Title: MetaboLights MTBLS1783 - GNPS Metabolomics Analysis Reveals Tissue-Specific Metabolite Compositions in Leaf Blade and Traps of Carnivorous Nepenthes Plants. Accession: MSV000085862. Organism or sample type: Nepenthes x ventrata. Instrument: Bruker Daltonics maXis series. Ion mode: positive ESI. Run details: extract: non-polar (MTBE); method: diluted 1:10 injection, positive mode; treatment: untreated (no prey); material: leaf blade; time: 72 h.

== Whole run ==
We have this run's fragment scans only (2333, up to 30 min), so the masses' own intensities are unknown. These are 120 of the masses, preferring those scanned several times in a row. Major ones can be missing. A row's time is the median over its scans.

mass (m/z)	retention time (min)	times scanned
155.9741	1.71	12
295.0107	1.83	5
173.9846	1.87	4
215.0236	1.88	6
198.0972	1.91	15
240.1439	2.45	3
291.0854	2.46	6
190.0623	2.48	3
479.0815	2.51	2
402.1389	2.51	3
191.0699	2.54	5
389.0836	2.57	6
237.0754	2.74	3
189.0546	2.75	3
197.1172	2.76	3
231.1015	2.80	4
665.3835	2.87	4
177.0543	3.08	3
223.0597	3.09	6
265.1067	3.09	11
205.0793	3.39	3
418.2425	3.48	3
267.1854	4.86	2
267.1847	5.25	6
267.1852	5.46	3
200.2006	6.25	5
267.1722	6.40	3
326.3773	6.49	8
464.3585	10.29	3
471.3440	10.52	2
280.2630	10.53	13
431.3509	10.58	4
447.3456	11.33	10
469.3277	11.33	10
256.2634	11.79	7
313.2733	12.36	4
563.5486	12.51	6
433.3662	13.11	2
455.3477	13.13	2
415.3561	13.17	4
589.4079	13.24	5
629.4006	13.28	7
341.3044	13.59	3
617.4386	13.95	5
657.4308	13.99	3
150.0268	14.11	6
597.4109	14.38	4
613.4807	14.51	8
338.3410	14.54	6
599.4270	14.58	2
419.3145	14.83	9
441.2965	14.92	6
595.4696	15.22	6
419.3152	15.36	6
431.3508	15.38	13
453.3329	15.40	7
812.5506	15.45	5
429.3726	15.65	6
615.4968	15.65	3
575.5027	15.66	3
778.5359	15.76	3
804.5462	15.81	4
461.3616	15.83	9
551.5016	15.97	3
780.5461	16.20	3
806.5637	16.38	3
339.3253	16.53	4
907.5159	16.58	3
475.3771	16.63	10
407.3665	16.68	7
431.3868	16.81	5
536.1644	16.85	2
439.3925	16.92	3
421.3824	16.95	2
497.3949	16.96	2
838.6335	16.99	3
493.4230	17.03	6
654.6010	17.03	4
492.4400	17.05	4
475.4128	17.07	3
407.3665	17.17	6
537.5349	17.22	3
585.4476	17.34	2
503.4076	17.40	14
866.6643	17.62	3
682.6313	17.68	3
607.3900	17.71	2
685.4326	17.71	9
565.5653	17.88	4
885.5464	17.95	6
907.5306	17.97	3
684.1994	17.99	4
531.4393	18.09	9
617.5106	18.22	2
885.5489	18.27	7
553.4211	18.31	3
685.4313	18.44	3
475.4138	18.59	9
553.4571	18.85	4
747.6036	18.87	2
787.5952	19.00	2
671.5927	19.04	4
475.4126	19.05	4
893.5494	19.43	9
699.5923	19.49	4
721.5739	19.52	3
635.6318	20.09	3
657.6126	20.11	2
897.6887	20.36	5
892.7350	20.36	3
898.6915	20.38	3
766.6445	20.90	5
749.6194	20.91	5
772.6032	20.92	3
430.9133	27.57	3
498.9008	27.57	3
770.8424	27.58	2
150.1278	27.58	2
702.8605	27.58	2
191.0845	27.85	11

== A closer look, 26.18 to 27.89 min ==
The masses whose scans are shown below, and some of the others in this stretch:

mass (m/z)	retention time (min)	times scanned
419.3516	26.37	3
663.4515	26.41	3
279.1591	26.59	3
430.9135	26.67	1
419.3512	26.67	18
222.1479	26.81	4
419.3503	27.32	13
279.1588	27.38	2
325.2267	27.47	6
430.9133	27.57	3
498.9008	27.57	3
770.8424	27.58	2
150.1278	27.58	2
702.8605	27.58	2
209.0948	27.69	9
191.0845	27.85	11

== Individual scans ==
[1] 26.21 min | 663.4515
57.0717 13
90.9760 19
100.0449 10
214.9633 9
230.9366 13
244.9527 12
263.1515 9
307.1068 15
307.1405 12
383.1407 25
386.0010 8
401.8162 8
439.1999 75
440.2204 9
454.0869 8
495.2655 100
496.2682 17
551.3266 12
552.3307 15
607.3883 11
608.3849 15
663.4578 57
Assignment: C42H64O4P+; most likely C42H63O4P as [M+H]+. No structure assigned. (p = 0.94). Likely class: Organic phosphoric acids and derivatives.
Assigned peaks:
  307.1068 = C16H20O4P+
  383.1407 = C22H24O4P+
  439.1999 = C26H32O4P+
  495.2655 = C30H40O4P+ (loss of C12H24)
  551.3266 = C34H48O4P+ (loss of C8H16)
  607.3883 = C38H56O4P+ (loss of C4H8)
  663.4578 = C42H64O4P+ (precursor)
Ranked candidates for C42H63O4P [M+H]+:
  22% Tris(2,4-di-tert-butylphenyl)phosphate, CC(C)(C)c1ccc(OP(=O)(Oc2ccc(C(C)(C)C)cc2C(C)(C)C)Oc2ccc(C(C)(C)C)cc2C(C)(C)C)c(C(C)(C)C)c1
  19% tris(2,3-ditert-butylphenyl) phosphate, CC(C)(C)c1cccc(OP(=O)(Oc2cccc(C(C)(C)C)c2C(C)(C)C)Oc2cccc(C(C)(C)C)c2C(C)(C)C)c1C(C)(C)C
  6% tris(2,6-ditert-butylphenyl) phosphate, CC(C)(C)c1cccc(C(C)(C)C)c1OP(=O)(Oc1c(C(C)(C)C)cccc1C(C)(C)C)Oc1c(C(C)(C)C)cccc1C(C)(C)C
  4% CC(C)(C)c1cc(OP(=O)(Oc2ccc(C(C)(C)C)cc2C(C)(C)C)Oc2ccc(C(C)(C)C)cc2C(C)(C)C)cc(C(C)(C)C)c1
  4% tris(2,5-ditert-butylphenyl) phosphate, CC(C)(C)c1ccc(C(C)(C)C)c(OP(=O)(Oc2cc(C(C)(C)C)ccc2C(C)(C)C)Oc2cc(C(C)(C)C)ccc2C(C)(C)C)c1
  45% something else

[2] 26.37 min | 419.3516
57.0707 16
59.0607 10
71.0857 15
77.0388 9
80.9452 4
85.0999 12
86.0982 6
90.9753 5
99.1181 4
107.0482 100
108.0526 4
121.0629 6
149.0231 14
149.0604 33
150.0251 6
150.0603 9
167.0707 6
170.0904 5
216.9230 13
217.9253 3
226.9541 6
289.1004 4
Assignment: C27H47O3+; most likely C27H46O3 as [M+H]+. No structure assigned. (p = 0.97).
Assigned peaks:
  57.0707 = C4H9+
  71.0857 = C5H11+
  77.0388 = C6H5+
  85.0999 = C6H13+
  107.0482 = C7H7O+
  149.0604 = C9H9O2+
  167.0707 = C9H11O3+
Ranked candidates for C27H46O3 [M+H]+:
  34% octadecyl 3-(4-hydroxyphenyl)propanoate, CCCCCCCCCCCCCCCCCCOC(=O)CCc1ccc(O)cc1
  4% 3-(4-octadecoxyphenyl)propanoic acid, CCCCCCCCCCCCCCCCCCOc1ccc(CCC(=O)O)cc1
  62% something else

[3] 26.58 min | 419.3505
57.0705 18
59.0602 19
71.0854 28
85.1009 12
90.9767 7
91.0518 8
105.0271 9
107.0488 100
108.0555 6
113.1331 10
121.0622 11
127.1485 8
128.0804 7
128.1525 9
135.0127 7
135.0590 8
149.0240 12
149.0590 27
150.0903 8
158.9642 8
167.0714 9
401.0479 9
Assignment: C27H47O3+; most likely C27H46O3 as [M+H]+. No structure assigned. (p = 0.94). Likely class: Fatty Acyls.
Assigned peaks:
  57.0705 = C4H9+
  71.0854 = C5H11+
  85.1009 = C6H13+
  107.0488 = C7H7O+
  113.1331 = C8H17+
  127.1485 = C9H19+
  149.0590 = C9H9O2+
  167.0714 = C9H11O3+
Ranked candidates for C27H46O3 [M+H]+:
  23% octadecyl 3-(4-hydroxyphenyl)propanoate, CCCCCCCCCCCCCCCCCCOC(=O)CCc1ccc(O)cc1
  77% something else

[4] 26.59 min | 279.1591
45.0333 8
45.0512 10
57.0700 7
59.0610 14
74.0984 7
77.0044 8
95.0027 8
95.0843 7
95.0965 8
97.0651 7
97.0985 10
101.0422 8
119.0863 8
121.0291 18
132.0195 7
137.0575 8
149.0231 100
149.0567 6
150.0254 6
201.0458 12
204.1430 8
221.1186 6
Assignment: C16H23O4+; most likely C16H22O4 as [M+H]+. No structure assigned. (p = 0.90). Likely class: Benzene and substituted derivatives.
Assigned peaks:
  45.0333 = C2H5O+
  57.0700 = C4H9+
  95.0843 = C7H11+ (loss of C9H12O4)
  97.0651 = C6H9O+ (loss of C10H14O3)
  119.0863 = C9H11+ (loss of C7H12O4)
  121.0291 = C7H5O2+ (loss of C9H18O2)
  149.0231 = C8H5O3+ (loss of C8H18O)
  221.1186 = C13H17O3+ (loss of C3H6O)
Ranked candidates for C16H22O4 [M+H]+:
  19% Dibutyl phthalate, CCCCOC(=O)c1ccccc1C(=O)OCCCC
  7% Diisobutyl phthalate, CC(C)COC(=O)c1ccccc1C(=O)OCC(C)C
  4% Octyl hydrogen phthalate, CCCCCCCCOC(=O)c1ccccc1C(=O)O
  3% Butyl isobutyl phthalate, CCCCOC(=O)c1ccccc1C(=O)OCC(C)C
  67% something else

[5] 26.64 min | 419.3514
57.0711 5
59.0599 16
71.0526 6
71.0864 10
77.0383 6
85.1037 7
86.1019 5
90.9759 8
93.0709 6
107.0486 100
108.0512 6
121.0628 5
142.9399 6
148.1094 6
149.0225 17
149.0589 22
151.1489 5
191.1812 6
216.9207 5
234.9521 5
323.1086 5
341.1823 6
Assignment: C27H47O3+; most likely C27H46O3 as [M+H]+. No structure assigned. (p = 0.96).
Assigned peaks:
  71.0864 = C5H11+
  77.0383 = C6H5+
  93.0709 = C7H9+
  107.0486 = C7H7O+
  149.0589 = C9H9O2+
  151.1489 = C11H19+
Ranked candidates for C27H46O3 [M+H]+:
  34% octadecyl 3-(4-hydroxyphenyl)propanoate, CCCCCCCCCCCCCCCCCCOC(=O)CCc1ccc(O)cc1
  4% 3-(4-octadecoxyphenyl)propanoic acid, CCCCCCCCCCCCCCCCCCOc1ccc(CCC(=O)O)cc1
  62% something else

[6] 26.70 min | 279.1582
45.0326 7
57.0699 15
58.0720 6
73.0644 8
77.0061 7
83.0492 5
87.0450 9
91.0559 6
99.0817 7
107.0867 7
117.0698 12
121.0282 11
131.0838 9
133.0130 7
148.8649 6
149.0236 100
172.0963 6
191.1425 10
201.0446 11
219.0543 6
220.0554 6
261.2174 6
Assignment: C16H23O4+; most likely C16H22O4 as [M+H]+. No structure assigned. (p = 0.96). Likely class: Benzene and substituted derivatives.
Assigned peaks:
  45.0326 = C2H5O+
  57.0699 = C4H9+
  73.0644 = C4H9O+
  83.0492 = C5H7O+ (loss of C11H16O3)
  87.0450 = C4H7O2+ (loss of C12H16O2)
  117.0698 = C9H9+ (loss of C7H14O4)
  121.0282 = C7H5O2+ (loss of C9H18O2)
  149.0236 = C8H5O3+ (loss of C8H18O)
  191.1425 = C13H19O+ (loss of C3H4O3)
Ranked candidates for C16H22O4 [M+H]+:
  11% Dibutyl phthalate, CCCCOC(=O)c1ccccc1C(=O)OCCCC
  7% Diisobutyl phthalate, CC(C)COC(=O)c1ccccc1C(=O)OCC(C)C
  5% O=C1CCC2(CC1)OOC1(O2)C2CC3CC(C2)CC1C3
  77% something else

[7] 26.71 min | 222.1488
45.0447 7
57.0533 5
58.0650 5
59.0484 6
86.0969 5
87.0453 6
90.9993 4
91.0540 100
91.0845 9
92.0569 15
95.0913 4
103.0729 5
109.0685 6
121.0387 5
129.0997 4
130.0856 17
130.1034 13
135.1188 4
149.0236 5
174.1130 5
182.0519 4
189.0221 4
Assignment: The ion is C13H20NO2+. (p = 0.97).
Assigned peaks:
  58.0650 = C3H8N+ (loss of C10H12O2)
  59.0484 = C3H7O+ (loss of C10H13NO)
  86.0969 = C5H12N+ (loss of C8H8O2)
  91.0540 = C7H7+ (loss of C6H13NO2)
  130.0856 = C6H12NO2+ (loss of C7H8)

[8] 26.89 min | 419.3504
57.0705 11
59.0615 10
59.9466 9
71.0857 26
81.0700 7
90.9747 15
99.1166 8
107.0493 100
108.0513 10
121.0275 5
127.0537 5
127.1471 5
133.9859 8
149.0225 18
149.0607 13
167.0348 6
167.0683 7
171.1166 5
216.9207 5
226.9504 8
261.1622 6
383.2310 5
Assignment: C27H47O3+; most likely C27H46O3 as [M+H]+. No structure assigned. (p = 0.95).
Assigned peaks:
  57.0705 = C4H9+
  71.0857 = C5H11+
  81.0700 = C6H9+
  99.1166 = C7H15+
  107.0493 = C7H7O+
  121.0275 = C7H5O2+
  127.0537 = C10H7+
  127.1471 = C9H19+
  149.0607 = C9H9O2+
  171.1166 = C13H15+
Ranked candidates for C27H46O3 [M+H]+:
  34% octadecyl 3-(4-hydroxyphenyl)propanoate, CCCCCCCCCCCCCCCCCCOC(=O)CCc1ccc(O)cc1
  4% 3-(4-octadecoxyphenyl)propanoic acid, CCCCCCCCCCCCCCCCCCOc1ccc(CCC(=O)O)cc1
  62% something else

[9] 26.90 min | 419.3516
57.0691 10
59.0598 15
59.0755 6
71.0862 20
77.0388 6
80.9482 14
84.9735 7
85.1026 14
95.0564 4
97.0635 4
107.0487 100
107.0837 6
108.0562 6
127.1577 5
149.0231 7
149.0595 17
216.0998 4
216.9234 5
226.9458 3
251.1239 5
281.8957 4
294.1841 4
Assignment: C27H47O3+; most likely C27H46O3 as [M+H]+. No structure assigned. (p = 0.96). Likely class: Fatty Acyls.
Assigned peaks:
  57.0691 = C4H9+
  71.0862 = C5H11+
  77.0388 = C6H5+
  107.0487 = C7H7O+
  149.0595 = C9H9O2+
Ranked candidates for C27H46O3 [M+H]+:
  23% octadecyl 3-(4-hydroxyphenyl)propanoate, CCCCCCCCCCCCCCCCCCOC(=O)CCc1ccc(O)cc1
  77% something else

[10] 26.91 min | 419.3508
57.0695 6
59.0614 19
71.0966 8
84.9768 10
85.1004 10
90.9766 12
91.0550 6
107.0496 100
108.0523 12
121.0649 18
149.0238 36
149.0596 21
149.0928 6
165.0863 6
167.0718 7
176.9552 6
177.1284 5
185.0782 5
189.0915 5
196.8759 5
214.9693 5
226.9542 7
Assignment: C27H47O3+; most likely C27H46O3 as [M+H]+. No structure assigned. (p = 0.95).
Assigned peaks:
  57.0695 = C4H9+
  85.1004 = C6H13+
  91.0550 = C7H7+
  107.0496 = C7H7O+
  121.0649 = C8H9O+
  149.0596 = C9H9O2+
  177.1284 = C12H17O+
  189.0915 = C12H13O2+
Ranked candidates for C27H46O3 [M+H]+:
  34% octadecyl 3-(4-hydroxyphenyl)propanoate, CCCCCCCCCCCCCCCCCCOC(=O)CCc1ccc(O)cc1
  4% 3-(4-octadecoxyphenyl)propanoic acid, CCCCCCCCCCCCCCCCCCOc1ccc(CCC(=O)O)cc1
  62% something else

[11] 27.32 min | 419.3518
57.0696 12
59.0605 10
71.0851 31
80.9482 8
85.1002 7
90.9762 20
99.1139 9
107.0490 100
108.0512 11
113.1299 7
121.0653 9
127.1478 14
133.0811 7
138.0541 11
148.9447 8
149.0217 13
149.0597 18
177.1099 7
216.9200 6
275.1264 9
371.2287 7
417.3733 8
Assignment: C27H47O3+; most likely C27H46O3 as [M+H]+. No structure assigned. (p = 0.95). Likely class: Fatty Acyls.
Assigned peaks:
  57.0696 = C4H9+
  71.0851 = C5H11+
  85.1002 = C6H13+
  107.0490 = C7H7O+
  121.0653 = C8H9O+
  127.1478 = C9H19+
  149.0597 = C9H9O2+
Ranked candidates for C27H46O3 [M+H]+:
  23% octadecyl 3-(4-hydroxyphenyl)propanoate, CCCCCCCCCCCCCCCCCCOC(=O)CCc1ccc(O)cc1
  77% something else

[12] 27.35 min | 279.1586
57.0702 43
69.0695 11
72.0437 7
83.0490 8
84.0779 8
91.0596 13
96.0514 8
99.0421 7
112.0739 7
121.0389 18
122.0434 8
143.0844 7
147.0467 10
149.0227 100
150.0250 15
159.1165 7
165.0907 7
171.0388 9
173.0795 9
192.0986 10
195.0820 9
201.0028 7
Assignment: C16H23O4+; most likely C16H22O4 as [M+H]+. No structure assigned. (p = 0.93). Likely class: Benzene and substituted derivatives.
Assigned peaks:
  57.0702 = C4H9+
  69.0695 = C5H9+
  83.0490 = C5H7O+ (loss of C11H16O3)
  143.0844 = C11H11+ (loss of C5H12O4)
  149.0227 = C8H5O3+ (loss of C8H18O)
  159.1165 = C12H15+ (loss of C4H8O4)
  165.0907 = C10H13O2+ (loss of C6H10O2)
  173.0795 = C8H13O4+ (loss of C8H10)
Ranked candidates for C16H22O4 [M+H]+:
  10% Dibutyl phthalate, CCCCOC(=O)c1ccccc1C(=O)OCCCC
  9% Diisobutyl phthalate, CC(C)COC(=O)c1ccccc1C(=O)OCC(C)C
  6% O=C1CCC2(CC1)OOC1(O2)C2CC3CC(C2)CC1C3
  75% something else

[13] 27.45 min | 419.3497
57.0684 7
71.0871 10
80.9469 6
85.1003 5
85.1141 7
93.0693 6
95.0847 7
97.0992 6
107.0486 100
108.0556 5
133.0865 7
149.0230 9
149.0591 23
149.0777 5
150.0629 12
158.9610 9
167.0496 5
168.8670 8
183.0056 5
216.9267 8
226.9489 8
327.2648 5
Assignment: C27H47O3+; most likely C27H46O3 as [M+H]+. No structure assigned. (p = 0.93).
Assigned peaks:
  85.1003 = C6H13+
  93.0693 = C7H9+
  95.0847 = C7H11+
  107.0486 = C7H7O+
  149.0591 = C9H9O2+
Ranked candidates for C27H46O3 [M+H]+:
  34% octadecyl 3-(4-hydroxyphenyl)propanoate, CCCCCCCCCCCCCCCCCCOC(=O)CCc1ccc(O)cc1
  4% 3-(4-octadecoxyphenyl)propanoic acid, CCCCCCCCCCCCCCCCCCOc1ccc(CCC(=O)O)cc1
  62% something else

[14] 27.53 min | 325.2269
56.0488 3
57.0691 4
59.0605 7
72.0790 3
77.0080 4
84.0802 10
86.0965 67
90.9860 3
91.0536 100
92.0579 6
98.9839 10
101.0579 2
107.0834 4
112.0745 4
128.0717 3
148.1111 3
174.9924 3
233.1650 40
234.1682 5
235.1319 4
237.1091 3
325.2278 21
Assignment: C21H29N2O, seen as [M]+. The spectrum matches Denatonium, CC[N+](CC)(CC(=O)Nc1c(C)cccc1C)Cc1ccccc1 (MSI level 2).
Assigned peaks:
  56.0488 = C3H6N+
  84.0802 = C5H10N+
  86.0965 = C5H12N+
  91.0536 = C7H7+ benzyl/tropylium
  112.0745 = C6H10NO+
  148.1111 = C10H14N+ (loss of C11H15NO)
  233.1650 = C14H21N2O+ (loss of C7H8)
  325.2278 = C21H29N2O+ (precursor)

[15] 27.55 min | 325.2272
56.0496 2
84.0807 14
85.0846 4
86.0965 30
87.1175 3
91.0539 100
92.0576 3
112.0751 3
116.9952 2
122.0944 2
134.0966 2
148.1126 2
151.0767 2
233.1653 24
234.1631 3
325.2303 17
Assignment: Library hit: Denatonium; C21H29N2O; [M]+; CC[N+](CC)(CC(=O)Nc1c(C)cccc1C)Cc1ccccc1.
Assigned peaks:
  56.0496 = C3H6N+
  84.0807 = C5H10N+
  86.0965 = C5H12N+
  91.0539 = C7H7+ benzyl/tropylium
  112.0751 = C6H10NO+
  134.0966 = C9H12N+ (loss of C12H17NO)
  148.1126 = C10H14N+ (loss of C11H15NO)
  233.1653 = C14H21N2O+ (loss of C7H8)
  325.2303 = C21H29N2O+ (precursor)

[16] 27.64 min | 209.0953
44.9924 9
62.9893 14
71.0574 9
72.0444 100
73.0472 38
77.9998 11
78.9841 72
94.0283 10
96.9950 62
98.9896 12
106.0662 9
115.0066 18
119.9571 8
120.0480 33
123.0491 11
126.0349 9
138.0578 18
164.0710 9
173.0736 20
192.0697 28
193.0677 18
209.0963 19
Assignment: C7H17N2O3S+; most likely C7H16N2O3S as [M+H]+. No structure assigned. (p = 0.92).
Assigned peaks:
  62.9893 = CH3OS+ (loss of C6H14N2O2)
  72.0444 = C3H6NO+ (loss of C4H11NO2S)
  77.9998 = CH4NOS+ (loss of C6H13NO2)
  78.9841 = CH3O2S+ (loss of C6H14N2O)
  94.0283 = C5H4NO+
  96.9950 = CH5O3S+ (loss of C6H12N2)
  98.9896 = C4H3OS+
  106.0662 = C7H8N+
  120.0480 = C4H10NOS+ (loss of C3H7NO2)
  138.0578 = C4H12NO2S+ (loss of C3H5NO)
  173.0736 = C7H13N2OS+ (loss of 2 H2O)
  192.0697 = C7H14NO3S+ (loss of NH3)
  209.0963 = C7H17N2O3S+ (precursor)

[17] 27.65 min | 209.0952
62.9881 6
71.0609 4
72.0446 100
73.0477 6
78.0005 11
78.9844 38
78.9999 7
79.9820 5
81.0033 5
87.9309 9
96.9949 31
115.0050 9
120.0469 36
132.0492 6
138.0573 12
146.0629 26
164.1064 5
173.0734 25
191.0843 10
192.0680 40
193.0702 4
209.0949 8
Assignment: C7H17N2O3S+; most likely C7H16N2O3S as [M+H]+. No structure assigned. (p = 0.94).
Assigned peaks:
  72.0446 = C3H6NO+ (loss of C4H11NO2S)
  78.0005 = CH4NOS+ (loss of C6H13NO2)
  78.9844 = CH3O2S+ (loss of C6H14N2O)
  96.9949 = CH5O3S+ (loss of C6H12N2)
  120.0469 = C4H10NOS+ (loss of C3H7NO2)
  138.0573 = C4H12NO2S+ (loss of C3H5NO)
  146.0629 = C6H12NOS+ (loss of CH5NO2)
  173.0734 = C7H13N2OS+ (loss of 2 H2O)
  191.0843 = C7H15N2O2S+ (loss of H2O)
  192.0680 = C7H14NO3S+ (loss of NH3)
  209.0949 = C7H17N2O3S+ (precursor)

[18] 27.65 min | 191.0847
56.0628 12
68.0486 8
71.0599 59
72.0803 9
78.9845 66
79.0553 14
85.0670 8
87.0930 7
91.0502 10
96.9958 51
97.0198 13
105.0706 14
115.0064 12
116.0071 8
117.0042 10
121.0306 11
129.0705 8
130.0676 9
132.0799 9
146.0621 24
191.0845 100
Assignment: The ion is C7H15N2O2S+. This ion alone may not settle the call. (p = 0.96).
Assigned peaks:
  68.0486 = C4H6N+ (loss of C3H9NO2S)
  71.0599 = C3H7N2+ (loss of C4H8O2S)
  72.0803 = C4H10N+ (loss of C3H5NO2S)
  78.9845 = CH3O2S+ (loss of C6H12N2)
  79.0553 = C6H7+
  91.0502 = C2H7N2O2+ (loss of C5H8S)
  121.0306 = C4H9O2S+ (loss of C3H6N2)
  130.0676 = C6H12NS+ (loss of CH3NO2)
  146.0621 = C6H12NOS+ (loss of CH3NO)
  191.0845 = C7H15N2O2S+ (precursor)

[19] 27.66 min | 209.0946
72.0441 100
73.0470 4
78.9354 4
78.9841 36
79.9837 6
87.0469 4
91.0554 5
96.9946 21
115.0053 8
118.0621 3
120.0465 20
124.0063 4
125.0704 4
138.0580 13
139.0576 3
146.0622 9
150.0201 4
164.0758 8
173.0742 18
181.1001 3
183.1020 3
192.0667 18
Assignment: C7H17N2O3S+; most likely C7H16N2O3S as [M+H]+. No structure assigned. (p = 0.94).
Assigned peaks:
  72.0441 = C3H6NO+ (loss of C4H11NO2S)
  78.9841 = CH3O2S+ (loss of C6H14N2O)
  96.9946 = CH5O3S+ (loss of C6H12N2)
  120.0465 = C4H10NOS+ (loss of C3H7NO2)
  124.0063 = C2H6NO3S+ (loss of C5H11N)
  125.0704 = C6H9N2O+
  138.0580 = C4H12NO2S+ (loss of C3H5NO)
  146.0622 = C6H12NOS+ (loss of CH5NO2)
  173.0742 = C7H13N2OS+ (loss of 2 H2O)

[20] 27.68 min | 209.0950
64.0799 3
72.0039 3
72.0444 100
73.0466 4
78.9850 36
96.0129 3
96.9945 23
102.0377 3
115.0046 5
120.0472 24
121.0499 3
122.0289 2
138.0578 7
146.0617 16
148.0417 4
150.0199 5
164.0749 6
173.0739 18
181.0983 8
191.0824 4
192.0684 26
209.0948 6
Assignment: C7H17N2O3S+; most likely C7H16N2O3S as [M+H]+. No structure assigned. (p = 0.95).
Assigned peaks:
  72.0444 = C3H6NO+ (loss of C4H11NO2S)
  78.9850 = CH3O2S+ (loss of C6H14N2O)
  96.9945 = CH5O3S+ (loss of C6H12N2)
  120.0472 = C4H10NOS+ (loss of C3H7NO2)
  138.0578 = C4H12NO2S+ (loss of C3H5NO)
  148.0417 = C5H10NO2S+ (loss of C2H7NO)
  164.0749 = C6H14NO2S+ (loss of CH3NO)
  173.0739 = C7H13N2OS+ (loss of 2 H2O)
  192.0684 = C7H14NO3S+ (loss of NH3)
  209.0948 = C7H17N2O3S+ (precursor)

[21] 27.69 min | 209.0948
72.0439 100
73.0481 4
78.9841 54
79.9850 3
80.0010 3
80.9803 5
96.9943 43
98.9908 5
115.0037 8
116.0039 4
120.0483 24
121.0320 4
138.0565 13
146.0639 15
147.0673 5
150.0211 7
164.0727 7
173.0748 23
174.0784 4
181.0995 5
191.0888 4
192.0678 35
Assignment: C7H17N2O3S+; most likely C7H16N2O3S as [M+H]+. No structure assigned. (p = 0.94).
Assigned peaks:
  72.0439 = C3H6NO+ (loss of C4H11NO2S)
  78.9841 = CH3O2S+ (loss of C6H14N2O)
  80.9803 = C4HS+
  96.9943 = CH5O3S+ (loss of C6H12N2)
  98.9908 = C4H3OS+
  120.0483 = C4H10NOS+ (loss of C3H7NO2)
  121.0320 = C4H9O2S+ (loss of C3H8N2O)
  146.0639 = C6H12NOS+ (loss of CH5NO2)
  150.0211 = C4H8NO3S+ (loss of C3H9N)
  164.0727 = C6H14NO2S+ (loss of CH3NO)
  173.0748 = C7H13N2OS+ (loss of 2 H2O)
  181.0995 = C6H17N2O2S+ (loss of CO)
  192.0678 = C7H14NO3S+ (loss of NH3)

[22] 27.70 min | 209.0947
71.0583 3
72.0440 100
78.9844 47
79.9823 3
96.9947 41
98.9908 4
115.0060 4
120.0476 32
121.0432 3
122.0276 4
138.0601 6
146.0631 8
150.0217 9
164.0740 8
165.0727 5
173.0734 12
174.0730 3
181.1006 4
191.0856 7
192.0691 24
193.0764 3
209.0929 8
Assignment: C7H17N2O3S+; most likely C7H16N2O3S as [M+H]+. No structure assigned. (p = 0.95).
Assigned peaks:
  72.0440 = C3H6NO+ (loss of C4H11NO2S)
  78.9844 = CH3O2S+ (loss of C6H14N2O)
  96.9947 = CH5O3S+ (loss of C6H12N2)
  120.0476 = C4H10NOS+ (loss of C3H7NO2)
  146.0631 = C6H12NOS+ (loss of CH5NO2)
  150.0217 = C4H8NO3S+ (loss of C3H9N)
  164.0740 = C6H14NO2S+ (loss of CH3NO)
  173.0734 = C7H13N2OS+ (loss of 2 H2O)
  191.0856 = C7H15N2O2S+ (loss of H2O)
  192.0691 = C7H14NO3S+ (loss of NH3)
  209.0929 = C7H17N2O3S+ (precursor)

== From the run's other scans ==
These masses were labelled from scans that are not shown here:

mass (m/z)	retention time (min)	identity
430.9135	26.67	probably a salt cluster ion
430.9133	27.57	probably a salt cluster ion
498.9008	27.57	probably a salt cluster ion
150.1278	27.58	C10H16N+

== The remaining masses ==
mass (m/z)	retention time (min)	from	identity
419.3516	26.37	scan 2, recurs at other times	probably C27H46O3 [M+H]+ (perhaps background, or a peak's tail)
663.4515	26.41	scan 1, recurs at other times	probably C42H63O4P [M+H]+ (perhaps background, or a peak's tail)
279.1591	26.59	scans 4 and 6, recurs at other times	probably C16H22O4 [M+H]+ (perhaps background, or a peak's tail)
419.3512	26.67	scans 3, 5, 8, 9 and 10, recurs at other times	probably C27H46O3 [M+H]+ (perhaps background, or a peak's tail)
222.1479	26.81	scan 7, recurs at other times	C13H20NO2+ (perhaps background, or a peak's tail)
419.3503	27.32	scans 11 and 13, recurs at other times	probably C27H46O3 [M+H]+ (perhaps background, or a peak's tail)
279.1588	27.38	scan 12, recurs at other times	probably C16H22O4 [M+H]+ (perhaps background, or a peak's tail)
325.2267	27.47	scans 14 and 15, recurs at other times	putatively Denatonium, C21H29N2O [M]+, usually a lab contaminant (perhaps background, or a peak's tail)
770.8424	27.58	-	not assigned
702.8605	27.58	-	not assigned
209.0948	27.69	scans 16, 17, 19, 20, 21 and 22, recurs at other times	probably C7H16N2O3S [M+H]+ (perhaps background, or a peak's tail)
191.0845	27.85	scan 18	probably C7H15N2O2S+